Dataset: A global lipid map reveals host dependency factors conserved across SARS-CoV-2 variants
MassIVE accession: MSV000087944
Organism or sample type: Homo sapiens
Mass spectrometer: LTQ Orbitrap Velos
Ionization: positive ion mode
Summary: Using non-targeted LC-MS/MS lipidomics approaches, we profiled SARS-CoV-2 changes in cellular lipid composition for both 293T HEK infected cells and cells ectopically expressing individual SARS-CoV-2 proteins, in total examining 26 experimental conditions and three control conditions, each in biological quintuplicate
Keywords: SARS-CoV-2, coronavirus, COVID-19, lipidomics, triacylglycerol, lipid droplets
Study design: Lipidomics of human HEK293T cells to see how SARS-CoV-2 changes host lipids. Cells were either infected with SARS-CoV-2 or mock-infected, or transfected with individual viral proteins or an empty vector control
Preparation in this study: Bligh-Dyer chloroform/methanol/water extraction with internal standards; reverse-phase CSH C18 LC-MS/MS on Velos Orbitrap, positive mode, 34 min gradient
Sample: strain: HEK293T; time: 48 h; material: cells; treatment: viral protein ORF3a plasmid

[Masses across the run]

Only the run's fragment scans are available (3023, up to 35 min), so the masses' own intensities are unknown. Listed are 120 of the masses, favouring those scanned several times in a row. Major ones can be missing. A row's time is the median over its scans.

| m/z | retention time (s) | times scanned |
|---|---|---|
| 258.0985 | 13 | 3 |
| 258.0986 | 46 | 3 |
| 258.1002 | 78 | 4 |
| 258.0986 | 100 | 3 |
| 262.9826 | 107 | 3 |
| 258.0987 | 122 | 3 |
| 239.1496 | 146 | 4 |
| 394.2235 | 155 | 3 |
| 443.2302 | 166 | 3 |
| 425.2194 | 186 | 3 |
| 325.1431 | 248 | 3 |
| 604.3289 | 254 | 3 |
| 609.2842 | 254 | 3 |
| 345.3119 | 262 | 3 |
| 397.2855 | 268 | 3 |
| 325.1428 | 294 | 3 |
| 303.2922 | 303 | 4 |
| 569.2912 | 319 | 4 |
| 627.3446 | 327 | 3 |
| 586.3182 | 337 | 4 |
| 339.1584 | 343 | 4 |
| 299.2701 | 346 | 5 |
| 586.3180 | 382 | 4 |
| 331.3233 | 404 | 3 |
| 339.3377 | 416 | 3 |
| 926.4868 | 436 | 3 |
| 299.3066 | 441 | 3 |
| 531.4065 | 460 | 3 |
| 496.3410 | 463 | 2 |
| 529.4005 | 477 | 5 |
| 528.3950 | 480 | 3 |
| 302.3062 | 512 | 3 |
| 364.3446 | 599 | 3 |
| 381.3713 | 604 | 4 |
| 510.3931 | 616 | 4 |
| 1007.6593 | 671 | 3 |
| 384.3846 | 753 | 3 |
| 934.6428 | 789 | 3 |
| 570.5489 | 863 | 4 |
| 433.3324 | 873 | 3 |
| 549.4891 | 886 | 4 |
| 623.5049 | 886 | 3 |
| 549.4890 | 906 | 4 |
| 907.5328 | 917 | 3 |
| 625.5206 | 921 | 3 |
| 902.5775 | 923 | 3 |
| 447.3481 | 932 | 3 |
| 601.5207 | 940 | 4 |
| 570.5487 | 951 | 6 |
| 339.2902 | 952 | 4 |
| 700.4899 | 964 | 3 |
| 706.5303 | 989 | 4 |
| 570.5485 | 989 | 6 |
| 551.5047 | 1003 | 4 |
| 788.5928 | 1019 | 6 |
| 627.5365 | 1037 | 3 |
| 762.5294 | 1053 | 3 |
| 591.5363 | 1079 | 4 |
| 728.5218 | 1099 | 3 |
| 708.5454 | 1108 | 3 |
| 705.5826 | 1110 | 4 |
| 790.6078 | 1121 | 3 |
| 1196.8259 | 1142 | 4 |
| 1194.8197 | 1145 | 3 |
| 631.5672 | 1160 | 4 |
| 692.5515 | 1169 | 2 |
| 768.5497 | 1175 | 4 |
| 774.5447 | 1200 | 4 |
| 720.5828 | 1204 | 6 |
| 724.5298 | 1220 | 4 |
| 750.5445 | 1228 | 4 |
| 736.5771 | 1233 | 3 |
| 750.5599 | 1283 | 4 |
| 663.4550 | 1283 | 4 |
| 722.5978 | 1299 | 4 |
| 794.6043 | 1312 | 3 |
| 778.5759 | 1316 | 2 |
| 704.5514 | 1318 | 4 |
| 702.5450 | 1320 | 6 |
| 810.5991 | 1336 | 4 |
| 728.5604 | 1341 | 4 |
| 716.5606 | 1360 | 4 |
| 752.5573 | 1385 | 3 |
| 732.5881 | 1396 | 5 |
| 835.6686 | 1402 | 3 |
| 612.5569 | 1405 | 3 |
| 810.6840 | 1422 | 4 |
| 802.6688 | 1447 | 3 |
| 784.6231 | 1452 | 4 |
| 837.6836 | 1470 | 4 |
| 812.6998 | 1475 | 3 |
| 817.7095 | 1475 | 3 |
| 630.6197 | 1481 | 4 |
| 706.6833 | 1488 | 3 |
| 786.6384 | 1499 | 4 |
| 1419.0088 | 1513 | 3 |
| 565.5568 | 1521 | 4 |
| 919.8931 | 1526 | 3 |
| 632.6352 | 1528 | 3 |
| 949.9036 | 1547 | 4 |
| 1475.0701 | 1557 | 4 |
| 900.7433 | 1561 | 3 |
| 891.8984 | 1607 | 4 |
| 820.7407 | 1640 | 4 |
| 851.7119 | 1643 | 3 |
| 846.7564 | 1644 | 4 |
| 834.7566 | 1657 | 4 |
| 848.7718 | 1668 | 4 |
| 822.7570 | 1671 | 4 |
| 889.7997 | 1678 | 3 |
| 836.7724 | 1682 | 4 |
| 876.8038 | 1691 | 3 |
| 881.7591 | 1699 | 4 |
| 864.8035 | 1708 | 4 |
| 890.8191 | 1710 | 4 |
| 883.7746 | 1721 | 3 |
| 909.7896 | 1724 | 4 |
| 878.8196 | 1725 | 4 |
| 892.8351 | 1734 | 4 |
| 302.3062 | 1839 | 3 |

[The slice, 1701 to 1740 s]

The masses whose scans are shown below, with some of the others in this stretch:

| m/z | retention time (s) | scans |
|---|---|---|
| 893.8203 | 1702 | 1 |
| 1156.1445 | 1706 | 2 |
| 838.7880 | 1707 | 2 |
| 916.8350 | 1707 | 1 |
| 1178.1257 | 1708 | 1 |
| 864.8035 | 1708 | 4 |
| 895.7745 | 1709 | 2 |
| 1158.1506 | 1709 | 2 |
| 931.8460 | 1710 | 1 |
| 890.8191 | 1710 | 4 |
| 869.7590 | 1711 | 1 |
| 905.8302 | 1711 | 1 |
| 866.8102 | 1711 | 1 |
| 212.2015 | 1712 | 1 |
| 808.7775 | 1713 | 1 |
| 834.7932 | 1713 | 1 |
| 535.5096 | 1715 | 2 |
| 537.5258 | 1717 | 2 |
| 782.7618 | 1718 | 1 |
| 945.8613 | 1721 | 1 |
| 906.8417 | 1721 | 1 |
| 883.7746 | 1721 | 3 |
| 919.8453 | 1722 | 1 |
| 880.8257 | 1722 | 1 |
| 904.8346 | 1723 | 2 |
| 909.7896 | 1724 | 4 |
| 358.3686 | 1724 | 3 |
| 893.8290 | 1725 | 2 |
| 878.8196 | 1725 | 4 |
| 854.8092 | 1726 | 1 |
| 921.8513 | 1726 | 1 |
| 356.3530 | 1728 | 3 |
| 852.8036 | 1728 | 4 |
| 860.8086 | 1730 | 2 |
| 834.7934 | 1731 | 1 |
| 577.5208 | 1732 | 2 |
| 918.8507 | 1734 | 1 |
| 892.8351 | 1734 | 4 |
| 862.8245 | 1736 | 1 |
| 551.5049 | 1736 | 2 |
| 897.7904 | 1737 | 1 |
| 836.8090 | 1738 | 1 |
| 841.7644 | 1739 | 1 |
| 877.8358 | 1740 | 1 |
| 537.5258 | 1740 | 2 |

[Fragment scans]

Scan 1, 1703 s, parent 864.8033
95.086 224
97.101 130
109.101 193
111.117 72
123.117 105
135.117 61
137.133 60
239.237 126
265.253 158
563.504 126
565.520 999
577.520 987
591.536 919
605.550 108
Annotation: triacylglycerol; TG 51:1; C54H102O6; [M+NH4]+.
Peak formulas, by exact mass: 95.086 C7H11+ | 97.101 C7H13+ | 109.101 C8H13+ | 111.117 C8H15+ | 123.117 C9H15+ | 135.117 C10H15+ | 137.133 C10H17+ | 239.237 C16H31O+ | 265.253 C18H33O+ | 563.504 C36H67O4+ | 565.520 C36H69O4+ | 577.520 C37H69O4+ | 591.536 C38H71O4+ | 605.550 C39H73O4+

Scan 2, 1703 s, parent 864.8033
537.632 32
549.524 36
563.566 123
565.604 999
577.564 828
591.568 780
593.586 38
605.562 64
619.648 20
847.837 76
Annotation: Ion formula probably C54H106NO6+. This scan alone may not settle the call.

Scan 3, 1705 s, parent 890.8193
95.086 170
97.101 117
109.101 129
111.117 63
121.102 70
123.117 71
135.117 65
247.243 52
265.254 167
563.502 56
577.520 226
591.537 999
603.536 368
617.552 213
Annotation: Level 3: TG 53:2 | C56H104O6 | [M+NH4]+.
Peak formulas, by exact mass: 95.086 C7H11+ | 97.101 C7H13+ | 109.101 C8H13+ | 111.117 C8H15+ | 121.102 C9H13+ | 123.117 C9H15+ | 135.117 C10H15+ | 247.243 C18H31+ | 265.254 C18H33O+ | 577.520 C37H69O4+ | 591.537 C38H71O4+ | 603.536 C39H71O4+ | 617.552 C40H73O4+

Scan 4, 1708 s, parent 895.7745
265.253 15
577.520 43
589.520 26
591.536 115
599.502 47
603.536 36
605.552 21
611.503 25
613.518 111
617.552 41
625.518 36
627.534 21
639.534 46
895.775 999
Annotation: Comes out with scan 3, and together they fit one molecule, C56H104O6, as [M+NH4]+ there and [M+Na]+ here. So this ion is probably C56H104NaO6+.
Peak formulas, by exact mass: 265.253 C18H33O+ | 599.502 C37H68NaO4+ | 605.552 C39H73O4+ | 611.503 C38H68NaO4+ | 613.518 C38H70NaO4+ | 625.518 C39H70NaO4+ | 627.534 C39H72NaO4+ | 639.534 C40H72NaO4+ | 895.775 C56H104NaO6+ precursor

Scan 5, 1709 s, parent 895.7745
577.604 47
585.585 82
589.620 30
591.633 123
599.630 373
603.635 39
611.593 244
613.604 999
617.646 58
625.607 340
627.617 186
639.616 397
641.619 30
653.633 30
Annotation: Comes out with scan 3, and together they fit one molecule, C56H104O6, as [M+NH4]+ there and [M+Na]+ here. The ion is then C56H104NaO6+.

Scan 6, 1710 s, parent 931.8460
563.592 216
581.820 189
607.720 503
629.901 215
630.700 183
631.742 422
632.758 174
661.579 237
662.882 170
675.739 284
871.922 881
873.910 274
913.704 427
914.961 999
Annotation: Ion formula probably C58H111N2O6+. Another ion of the same compound would help confirm this.

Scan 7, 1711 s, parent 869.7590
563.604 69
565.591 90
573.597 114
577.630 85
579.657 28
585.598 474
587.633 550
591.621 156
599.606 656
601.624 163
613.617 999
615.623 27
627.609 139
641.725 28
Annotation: Comes out with scan 1, and together they fit one molecule, C54H102O6, as [M+NH4]+ there and [M+Na]+ here. Going by this scan only: Ion formula probably C56H101O6+. This scan alone may not settle the call.

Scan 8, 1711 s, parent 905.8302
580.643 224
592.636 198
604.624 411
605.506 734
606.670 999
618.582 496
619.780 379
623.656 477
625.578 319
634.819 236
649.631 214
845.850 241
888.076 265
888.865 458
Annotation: Ion formula probably C56H109N2O6+. Another ion of the same compound would help confirm this.

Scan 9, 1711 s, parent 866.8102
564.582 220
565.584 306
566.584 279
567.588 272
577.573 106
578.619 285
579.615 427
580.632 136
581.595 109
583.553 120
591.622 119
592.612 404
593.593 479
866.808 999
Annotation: Ion formula probably C54H106NO6+. What was isolated is the M+2 isotope of that ion.

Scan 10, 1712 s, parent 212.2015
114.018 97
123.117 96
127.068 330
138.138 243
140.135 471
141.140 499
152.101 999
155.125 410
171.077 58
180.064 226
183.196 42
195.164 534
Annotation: Ion formula probably C13H26NO+. This scan alone may not settle the call. Much of the strong signal is not assigned to this ion.

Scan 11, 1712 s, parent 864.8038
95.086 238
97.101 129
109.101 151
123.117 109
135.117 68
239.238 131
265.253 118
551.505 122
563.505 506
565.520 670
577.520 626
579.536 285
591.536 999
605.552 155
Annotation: triacylglycerol; TG 51:1; C54H102O6; [M+NH4]+.
Peak formulas, by exact mass: 95.086 C7H11+ | 97.101 C7H13+ | 109.101 C8H13+ | 123.117 C9H15+ | 135.117 C10H15+ | 239.238 C16H31O+ | 265.253 C18H33O+ | 551.505 C35H67O4+ | 563.505 C36H67O4+ | 565.520 C36H69O4+ | 577.520 C37H69O4+ | 579.536 C37H71O4+ | 591.536 C38H71O4+ | 605.552 C39H73O4+

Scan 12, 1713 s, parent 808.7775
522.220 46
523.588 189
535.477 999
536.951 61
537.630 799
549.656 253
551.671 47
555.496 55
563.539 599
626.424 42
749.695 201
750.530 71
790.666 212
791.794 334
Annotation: Ion formula probably C51H102NO5+.

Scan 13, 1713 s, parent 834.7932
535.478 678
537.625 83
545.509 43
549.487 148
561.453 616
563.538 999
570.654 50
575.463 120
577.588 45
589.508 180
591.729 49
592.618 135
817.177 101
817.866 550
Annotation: Ion formula probably C53H104NO5+. Much of the strong signal is not assigned to this ion.

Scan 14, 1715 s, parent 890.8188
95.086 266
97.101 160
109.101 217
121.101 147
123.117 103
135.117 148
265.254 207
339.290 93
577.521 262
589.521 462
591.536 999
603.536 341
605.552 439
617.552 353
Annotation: Lipid: TG 53:2 (C56H104O6, [M+NH4]+).
Peak formulas, by exact mass: 95.086 C7H11+ | 97.101 C7H13+ | 109.101 C8H13+ | 121.101 C9H13+ | 123.117 C9H15+ | 135.117 C10H15+ | 265.254 C18H33O+ | 339.290 C21H39O3+ | 577.521 C37H69O4+ | 589.521 C38H69O4+ | 591.536 C38H71O4+ | 603.536 C39H71O4+ | 605.552 C39H73O4+ | 617.552 C40H73O4+

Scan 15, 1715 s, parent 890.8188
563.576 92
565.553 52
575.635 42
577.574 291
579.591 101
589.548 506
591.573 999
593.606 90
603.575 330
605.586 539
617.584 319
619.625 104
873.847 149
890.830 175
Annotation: Ion formula probably C56H108NO6+.

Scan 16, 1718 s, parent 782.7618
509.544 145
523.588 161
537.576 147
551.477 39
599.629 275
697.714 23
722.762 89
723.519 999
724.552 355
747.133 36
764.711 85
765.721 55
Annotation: Ion formula probably C49H100NO5+. This scan alone may not settle the call. Much of the strong signal is not assigned to this ion.

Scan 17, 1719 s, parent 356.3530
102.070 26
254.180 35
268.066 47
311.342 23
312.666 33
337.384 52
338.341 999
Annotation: Ion formula C22H46NO2+; adduct and structure open.

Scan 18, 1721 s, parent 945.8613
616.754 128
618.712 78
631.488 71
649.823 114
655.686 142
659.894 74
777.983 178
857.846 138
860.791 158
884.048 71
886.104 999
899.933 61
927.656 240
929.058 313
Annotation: Ion formula probably C59H113N2O6+. Another ion of the same compound would help confirm this.

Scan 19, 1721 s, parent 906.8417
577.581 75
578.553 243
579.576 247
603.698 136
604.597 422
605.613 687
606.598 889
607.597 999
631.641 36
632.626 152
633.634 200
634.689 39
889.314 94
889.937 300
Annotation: Ion formula probably C57H110NO6+. What was isolated is the M+2 isotope of that ion.

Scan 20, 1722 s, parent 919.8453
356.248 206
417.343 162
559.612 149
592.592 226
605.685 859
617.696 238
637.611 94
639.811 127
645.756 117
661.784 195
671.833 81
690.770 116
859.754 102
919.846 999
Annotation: Ion formula probably C57H111N2O6+. Another ion of the same compound would help confirm this. Estimated probability 0.74.
Peak formulas, by exact mass: 617.696 C44H89+ | 919.846 C57H111N2O6+ precursor

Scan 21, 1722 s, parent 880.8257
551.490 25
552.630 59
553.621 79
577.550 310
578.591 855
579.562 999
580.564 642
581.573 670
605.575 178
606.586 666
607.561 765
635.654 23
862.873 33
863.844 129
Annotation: Ion formula probably C55H108NO6+. What was isolated is the M+2 isotope of that ion.

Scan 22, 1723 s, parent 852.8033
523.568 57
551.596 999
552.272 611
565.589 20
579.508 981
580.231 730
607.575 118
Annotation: Ion formula probably C53H106NO6+. Much of the strong signal is not assigned to this ion.

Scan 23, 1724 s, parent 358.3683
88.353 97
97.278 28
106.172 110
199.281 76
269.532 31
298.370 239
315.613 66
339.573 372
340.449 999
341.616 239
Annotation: Ion formula probably C22H48NO2+. This scan alone may not settle the call.

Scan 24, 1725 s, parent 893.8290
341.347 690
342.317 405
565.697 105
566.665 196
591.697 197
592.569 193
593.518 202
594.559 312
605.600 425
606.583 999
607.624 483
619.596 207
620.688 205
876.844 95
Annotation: Ion formula probably C55H109N2O6+. Another ion of the same compound would help confirm this. Estimated probability 0.61.
Peak formulas, by exact mass: 342.317 C24H40N+ | 592.569 C38H74NO3+ | 605.600 C39H77N2O2+ | 606.583 C39H76NO3+

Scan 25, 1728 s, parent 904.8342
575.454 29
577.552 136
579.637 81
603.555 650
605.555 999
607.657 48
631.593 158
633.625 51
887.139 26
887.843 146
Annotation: Ion formula probably C57H110NO6+.

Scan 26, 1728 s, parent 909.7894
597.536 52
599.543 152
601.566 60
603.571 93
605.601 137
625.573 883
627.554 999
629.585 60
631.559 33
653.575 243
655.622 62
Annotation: Ion formula C57H106NaO6+; adduct and structure open. This scan alone may not settle the call.

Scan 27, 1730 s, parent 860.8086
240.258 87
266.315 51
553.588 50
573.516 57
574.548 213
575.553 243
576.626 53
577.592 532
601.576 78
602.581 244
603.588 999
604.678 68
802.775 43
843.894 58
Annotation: Ion formula probably C55H106NO5+.

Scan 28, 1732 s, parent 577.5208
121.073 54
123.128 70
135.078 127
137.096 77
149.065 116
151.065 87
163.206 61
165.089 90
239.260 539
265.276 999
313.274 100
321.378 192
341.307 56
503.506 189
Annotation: Ion formula probably C37H69O4+. This scan alone may not settle the call. Much of the strong signal is not assigned to this ion.

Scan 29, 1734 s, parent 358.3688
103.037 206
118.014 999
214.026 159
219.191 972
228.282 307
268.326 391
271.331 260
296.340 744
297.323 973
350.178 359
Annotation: Ion formula probably C22H48NO2+.

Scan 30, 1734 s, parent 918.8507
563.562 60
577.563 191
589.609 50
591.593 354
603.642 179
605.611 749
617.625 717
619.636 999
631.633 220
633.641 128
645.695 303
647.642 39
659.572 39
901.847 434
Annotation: Ion formula C58H112NO6+; adduct and structure open.

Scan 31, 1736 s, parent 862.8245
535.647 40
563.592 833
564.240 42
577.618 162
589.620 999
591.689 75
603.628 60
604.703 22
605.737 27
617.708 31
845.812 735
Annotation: Ion formula C55H108NO5+; adduct and structure open. This scan alone may not settle the call.

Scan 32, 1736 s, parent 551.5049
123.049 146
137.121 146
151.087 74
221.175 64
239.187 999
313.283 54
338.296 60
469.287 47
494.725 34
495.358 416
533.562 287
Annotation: Ion formula probably C35H67O4+. This scan alone may not settle the call.

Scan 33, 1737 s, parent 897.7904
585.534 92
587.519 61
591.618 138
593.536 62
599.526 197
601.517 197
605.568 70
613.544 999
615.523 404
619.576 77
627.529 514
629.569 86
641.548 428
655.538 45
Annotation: Ion formula probably C56H106NaO6+.

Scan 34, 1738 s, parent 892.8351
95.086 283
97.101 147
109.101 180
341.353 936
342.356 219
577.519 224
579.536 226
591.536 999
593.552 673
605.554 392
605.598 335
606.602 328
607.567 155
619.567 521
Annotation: Level 3: TG 53:1 | C56H106O6 | [M+NH4]+.
Peak formulas, by exact mass: 95.086 C7H11+ | 97.101 C7H13+ | 109.101 C8H13+ | 579.536 C37H71O4+ | 591.536 C38H71O4+ | 593.552 C38H73O4+ | 605.554 C39H73O4+ | 607.567 C39H75O4+ | 619.567 C40H75O4+

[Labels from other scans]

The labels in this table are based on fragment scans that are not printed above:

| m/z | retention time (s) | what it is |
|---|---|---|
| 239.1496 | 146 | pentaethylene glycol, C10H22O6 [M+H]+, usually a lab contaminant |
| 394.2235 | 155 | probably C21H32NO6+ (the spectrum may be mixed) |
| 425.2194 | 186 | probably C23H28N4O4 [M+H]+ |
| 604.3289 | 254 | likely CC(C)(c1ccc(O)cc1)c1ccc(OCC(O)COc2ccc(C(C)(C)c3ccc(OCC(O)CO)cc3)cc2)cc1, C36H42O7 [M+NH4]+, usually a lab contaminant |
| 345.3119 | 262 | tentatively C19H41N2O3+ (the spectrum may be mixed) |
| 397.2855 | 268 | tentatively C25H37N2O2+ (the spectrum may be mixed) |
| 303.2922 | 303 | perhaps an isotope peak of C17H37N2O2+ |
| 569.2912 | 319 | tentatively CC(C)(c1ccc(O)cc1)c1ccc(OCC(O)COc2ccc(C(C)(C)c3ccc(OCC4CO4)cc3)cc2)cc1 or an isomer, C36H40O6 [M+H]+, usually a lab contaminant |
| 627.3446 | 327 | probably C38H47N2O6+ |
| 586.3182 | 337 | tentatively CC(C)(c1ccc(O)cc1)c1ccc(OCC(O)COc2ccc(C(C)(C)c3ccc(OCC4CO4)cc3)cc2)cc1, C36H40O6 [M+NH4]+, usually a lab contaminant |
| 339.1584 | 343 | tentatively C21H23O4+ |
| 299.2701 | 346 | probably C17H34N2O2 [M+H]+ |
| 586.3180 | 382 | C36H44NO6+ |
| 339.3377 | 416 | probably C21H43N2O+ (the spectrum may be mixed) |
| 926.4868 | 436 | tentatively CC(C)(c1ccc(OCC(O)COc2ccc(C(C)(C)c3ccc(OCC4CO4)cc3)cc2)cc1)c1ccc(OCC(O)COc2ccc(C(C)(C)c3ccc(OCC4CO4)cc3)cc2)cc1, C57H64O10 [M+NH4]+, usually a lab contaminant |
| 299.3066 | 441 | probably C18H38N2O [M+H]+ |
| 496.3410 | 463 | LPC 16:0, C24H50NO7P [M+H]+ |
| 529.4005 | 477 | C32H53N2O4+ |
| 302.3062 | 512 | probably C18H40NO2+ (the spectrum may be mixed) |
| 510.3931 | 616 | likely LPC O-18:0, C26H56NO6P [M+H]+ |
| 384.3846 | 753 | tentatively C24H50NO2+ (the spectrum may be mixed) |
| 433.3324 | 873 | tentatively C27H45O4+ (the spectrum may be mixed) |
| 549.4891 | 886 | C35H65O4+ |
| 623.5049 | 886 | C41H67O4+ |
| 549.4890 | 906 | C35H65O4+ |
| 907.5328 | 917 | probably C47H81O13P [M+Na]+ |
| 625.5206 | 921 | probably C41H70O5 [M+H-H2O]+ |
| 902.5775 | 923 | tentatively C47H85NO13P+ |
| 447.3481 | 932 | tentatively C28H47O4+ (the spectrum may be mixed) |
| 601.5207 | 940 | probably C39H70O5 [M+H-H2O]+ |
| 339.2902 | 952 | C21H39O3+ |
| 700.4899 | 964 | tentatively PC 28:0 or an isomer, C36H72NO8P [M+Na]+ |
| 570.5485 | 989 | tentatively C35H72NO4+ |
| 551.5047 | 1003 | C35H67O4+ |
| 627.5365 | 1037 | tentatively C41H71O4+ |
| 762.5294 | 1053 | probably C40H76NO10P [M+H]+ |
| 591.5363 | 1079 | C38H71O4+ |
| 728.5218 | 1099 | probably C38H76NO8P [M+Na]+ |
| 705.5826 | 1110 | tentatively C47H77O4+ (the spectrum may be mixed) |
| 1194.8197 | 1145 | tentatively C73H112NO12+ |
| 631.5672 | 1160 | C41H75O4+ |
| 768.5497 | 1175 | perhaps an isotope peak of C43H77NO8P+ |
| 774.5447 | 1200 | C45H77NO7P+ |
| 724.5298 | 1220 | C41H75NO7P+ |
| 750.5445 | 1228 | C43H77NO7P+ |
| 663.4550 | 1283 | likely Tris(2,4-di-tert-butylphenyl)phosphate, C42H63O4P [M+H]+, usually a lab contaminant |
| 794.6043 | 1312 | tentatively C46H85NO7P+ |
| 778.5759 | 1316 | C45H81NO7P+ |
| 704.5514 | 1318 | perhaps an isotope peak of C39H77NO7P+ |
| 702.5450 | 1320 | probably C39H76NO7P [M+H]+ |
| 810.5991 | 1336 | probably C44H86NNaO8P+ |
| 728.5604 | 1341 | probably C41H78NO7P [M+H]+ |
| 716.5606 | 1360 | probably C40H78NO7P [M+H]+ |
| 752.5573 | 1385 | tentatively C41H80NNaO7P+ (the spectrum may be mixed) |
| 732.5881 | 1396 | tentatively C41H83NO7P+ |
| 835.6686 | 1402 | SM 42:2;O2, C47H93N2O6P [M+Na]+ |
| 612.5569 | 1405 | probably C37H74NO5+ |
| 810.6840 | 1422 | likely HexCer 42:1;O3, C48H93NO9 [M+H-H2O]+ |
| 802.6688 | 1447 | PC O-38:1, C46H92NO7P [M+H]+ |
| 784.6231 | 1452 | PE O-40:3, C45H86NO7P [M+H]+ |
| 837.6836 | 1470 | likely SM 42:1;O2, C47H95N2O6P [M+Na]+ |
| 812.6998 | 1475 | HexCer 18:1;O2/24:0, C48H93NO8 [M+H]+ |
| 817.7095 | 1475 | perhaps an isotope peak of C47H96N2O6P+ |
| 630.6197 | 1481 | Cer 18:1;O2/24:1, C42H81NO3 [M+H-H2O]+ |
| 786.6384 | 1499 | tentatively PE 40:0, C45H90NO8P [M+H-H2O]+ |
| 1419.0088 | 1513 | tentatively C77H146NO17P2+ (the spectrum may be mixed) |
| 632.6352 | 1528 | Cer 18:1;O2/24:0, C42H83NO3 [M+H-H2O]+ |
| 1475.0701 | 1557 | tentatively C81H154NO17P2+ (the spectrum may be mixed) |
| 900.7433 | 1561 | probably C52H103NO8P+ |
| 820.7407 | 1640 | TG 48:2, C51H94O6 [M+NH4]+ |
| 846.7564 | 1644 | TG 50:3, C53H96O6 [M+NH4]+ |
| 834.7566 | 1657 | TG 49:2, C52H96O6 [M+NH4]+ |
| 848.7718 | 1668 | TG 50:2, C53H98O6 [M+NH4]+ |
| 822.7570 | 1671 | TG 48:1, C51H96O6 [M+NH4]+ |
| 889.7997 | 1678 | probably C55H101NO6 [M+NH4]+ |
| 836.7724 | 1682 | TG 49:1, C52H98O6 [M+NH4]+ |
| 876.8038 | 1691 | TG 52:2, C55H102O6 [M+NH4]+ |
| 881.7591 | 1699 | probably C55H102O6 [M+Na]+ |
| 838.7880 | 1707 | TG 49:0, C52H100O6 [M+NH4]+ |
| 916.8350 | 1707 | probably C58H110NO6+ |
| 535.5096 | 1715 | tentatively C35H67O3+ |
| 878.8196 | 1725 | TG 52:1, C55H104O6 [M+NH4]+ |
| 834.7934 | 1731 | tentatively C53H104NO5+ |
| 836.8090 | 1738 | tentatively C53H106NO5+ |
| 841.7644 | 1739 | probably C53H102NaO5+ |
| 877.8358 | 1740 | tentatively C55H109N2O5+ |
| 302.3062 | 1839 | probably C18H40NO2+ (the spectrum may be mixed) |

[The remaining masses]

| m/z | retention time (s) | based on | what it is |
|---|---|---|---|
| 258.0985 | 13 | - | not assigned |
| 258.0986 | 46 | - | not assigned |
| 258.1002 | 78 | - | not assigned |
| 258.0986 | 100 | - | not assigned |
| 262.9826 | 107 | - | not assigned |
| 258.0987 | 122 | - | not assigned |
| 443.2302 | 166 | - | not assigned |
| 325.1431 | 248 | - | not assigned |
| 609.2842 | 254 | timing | probably [M+Na]+ of the molecule that gives 604.3289 (C36H42O7), usually a lab contaminant |
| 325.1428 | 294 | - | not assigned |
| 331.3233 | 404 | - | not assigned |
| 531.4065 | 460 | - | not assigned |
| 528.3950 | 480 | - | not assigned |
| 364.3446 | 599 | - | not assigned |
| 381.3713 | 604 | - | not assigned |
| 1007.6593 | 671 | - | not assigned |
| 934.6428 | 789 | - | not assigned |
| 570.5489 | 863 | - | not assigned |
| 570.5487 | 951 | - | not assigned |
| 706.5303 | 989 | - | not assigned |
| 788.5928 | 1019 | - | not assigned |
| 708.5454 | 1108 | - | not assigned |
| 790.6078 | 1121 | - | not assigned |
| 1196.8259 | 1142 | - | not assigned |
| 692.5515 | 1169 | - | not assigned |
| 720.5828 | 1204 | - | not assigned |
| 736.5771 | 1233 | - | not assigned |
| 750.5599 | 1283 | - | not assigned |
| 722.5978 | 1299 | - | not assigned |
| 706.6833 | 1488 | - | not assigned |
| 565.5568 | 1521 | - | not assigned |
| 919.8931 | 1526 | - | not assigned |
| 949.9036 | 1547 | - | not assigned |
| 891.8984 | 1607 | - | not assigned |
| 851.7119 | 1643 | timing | probably [M+Na]+ of the molecule that gives 846.7564 (TG 50:3) |
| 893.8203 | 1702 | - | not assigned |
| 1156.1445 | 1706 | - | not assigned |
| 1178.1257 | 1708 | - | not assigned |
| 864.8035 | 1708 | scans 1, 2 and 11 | TG 51:1, C54H102O6 [M+NH4]+ |
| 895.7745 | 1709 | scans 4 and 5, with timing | probably [M+Na]+ of the molecule that gives 890.8191 (TG 53:2) |
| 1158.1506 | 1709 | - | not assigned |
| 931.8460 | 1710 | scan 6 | tentatively C58H111N2O6+ |
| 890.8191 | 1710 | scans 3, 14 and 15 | TG 53:2, C56H104O6 [M+NH4]+ |
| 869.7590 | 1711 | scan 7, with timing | tentatively C56H101O6+, though it may just be [M+Na]+ of the molecule that gives 864.8035 (TG 51:1) |
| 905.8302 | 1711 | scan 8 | tentatively C56H109N2O6+ |
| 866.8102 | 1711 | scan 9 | perhaps an isotope peak of C54H106NO6+ |
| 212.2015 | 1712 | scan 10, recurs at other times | tentatively C13H26NO+ (the spectrum may be mixed) (perhaps background, or a peak's tail) |
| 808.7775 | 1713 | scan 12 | tentatively C51H102NO5+ |
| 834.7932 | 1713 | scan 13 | tentatively C53H104NO5+ (the spectrum may be mixed) |
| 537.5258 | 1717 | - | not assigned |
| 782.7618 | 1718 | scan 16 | tentatively C49H100NO5+ (the spectrum may be mixed) |
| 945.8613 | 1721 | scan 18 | tentatively C59H113N2O6+ |
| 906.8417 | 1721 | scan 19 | perhaps an isotope peak of C57H110NO6+ |
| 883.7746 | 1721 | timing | probably [M+Na]+ of the molecule that gives 878.8196 (TG 52:1) |
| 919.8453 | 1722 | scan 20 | tentatively C57H111N2O6+ |
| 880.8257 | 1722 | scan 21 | perhaps an isotope peak of C55H108NO6+ |
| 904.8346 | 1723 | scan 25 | tentatively C57H110NO6+ |
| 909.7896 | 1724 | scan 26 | probably C57H106NaO6+ |
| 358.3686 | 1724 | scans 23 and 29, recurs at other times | tentatively C22H48NO2+ (perhaps background, or a peak's tail) |
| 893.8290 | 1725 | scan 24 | tentatively C55H109N2O6+ |
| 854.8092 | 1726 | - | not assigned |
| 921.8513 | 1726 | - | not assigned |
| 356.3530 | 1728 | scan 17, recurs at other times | probably C22H46NO2+ (perhaps background, or a peak's tail) |
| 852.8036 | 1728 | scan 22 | tentatively C53H106NO6+ (the spectrum may be mixed) |
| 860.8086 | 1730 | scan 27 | tentatively C55H106NO5+ |
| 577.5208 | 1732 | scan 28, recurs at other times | tentatively C37H69O4+ (the spectrum may be mixed) (perhaps background, or a peak's tail) |
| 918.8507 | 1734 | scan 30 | probably C58H112NO6+ |
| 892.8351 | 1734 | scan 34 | TG 53:1, C56H106O6 [M+NH4]+ |
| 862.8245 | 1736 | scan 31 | probably C55H108NO5+ |
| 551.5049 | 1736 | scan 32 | tentatively C35H67O4+ |
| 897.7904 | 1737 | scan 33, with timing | probably [M+Na]+ of the molecule that gives 892.8351 (TG 53:1) |
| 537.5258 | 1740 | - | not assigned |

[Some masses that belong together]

- At 254 s, 2 masses probably come from one molecule, likely CC(C)(c1ccc(O)cc1)c1ccc(OCC(O)COc2ccc(C(C)(C)c3ccc(OCC(O)CO)cc3)cc2)cc1 (C36H42O7), usually a lab contaminant: 604.3289 [M+NH4]+ and 609.2842 [M+Na]+.
- At 1644 s, 2 masses probably come from one molecule, TG 50:3 (C53H96O6): 846.7564 [M+NH4]+ and 851.7119 [M+Na]+.
- At 1710 s, 2 masses probably come from one molecule, TG 53:2 (C56H104O6): 890.8191 [M+NH4]+ and 895.7745 [M+Na]+.
- At 1725 s, 2 masses probably come from one molecule, TG 52:1 (C55H104O6): 878.8196 [M+NH4]+ and 883.7746 [M+Na]+.
- At 1734 s, 2 masses probably come from one molecule, TG 53:1 (C56H106O6): 892.8351 [M+NH4]+ and 897.7904 [M+Na]+.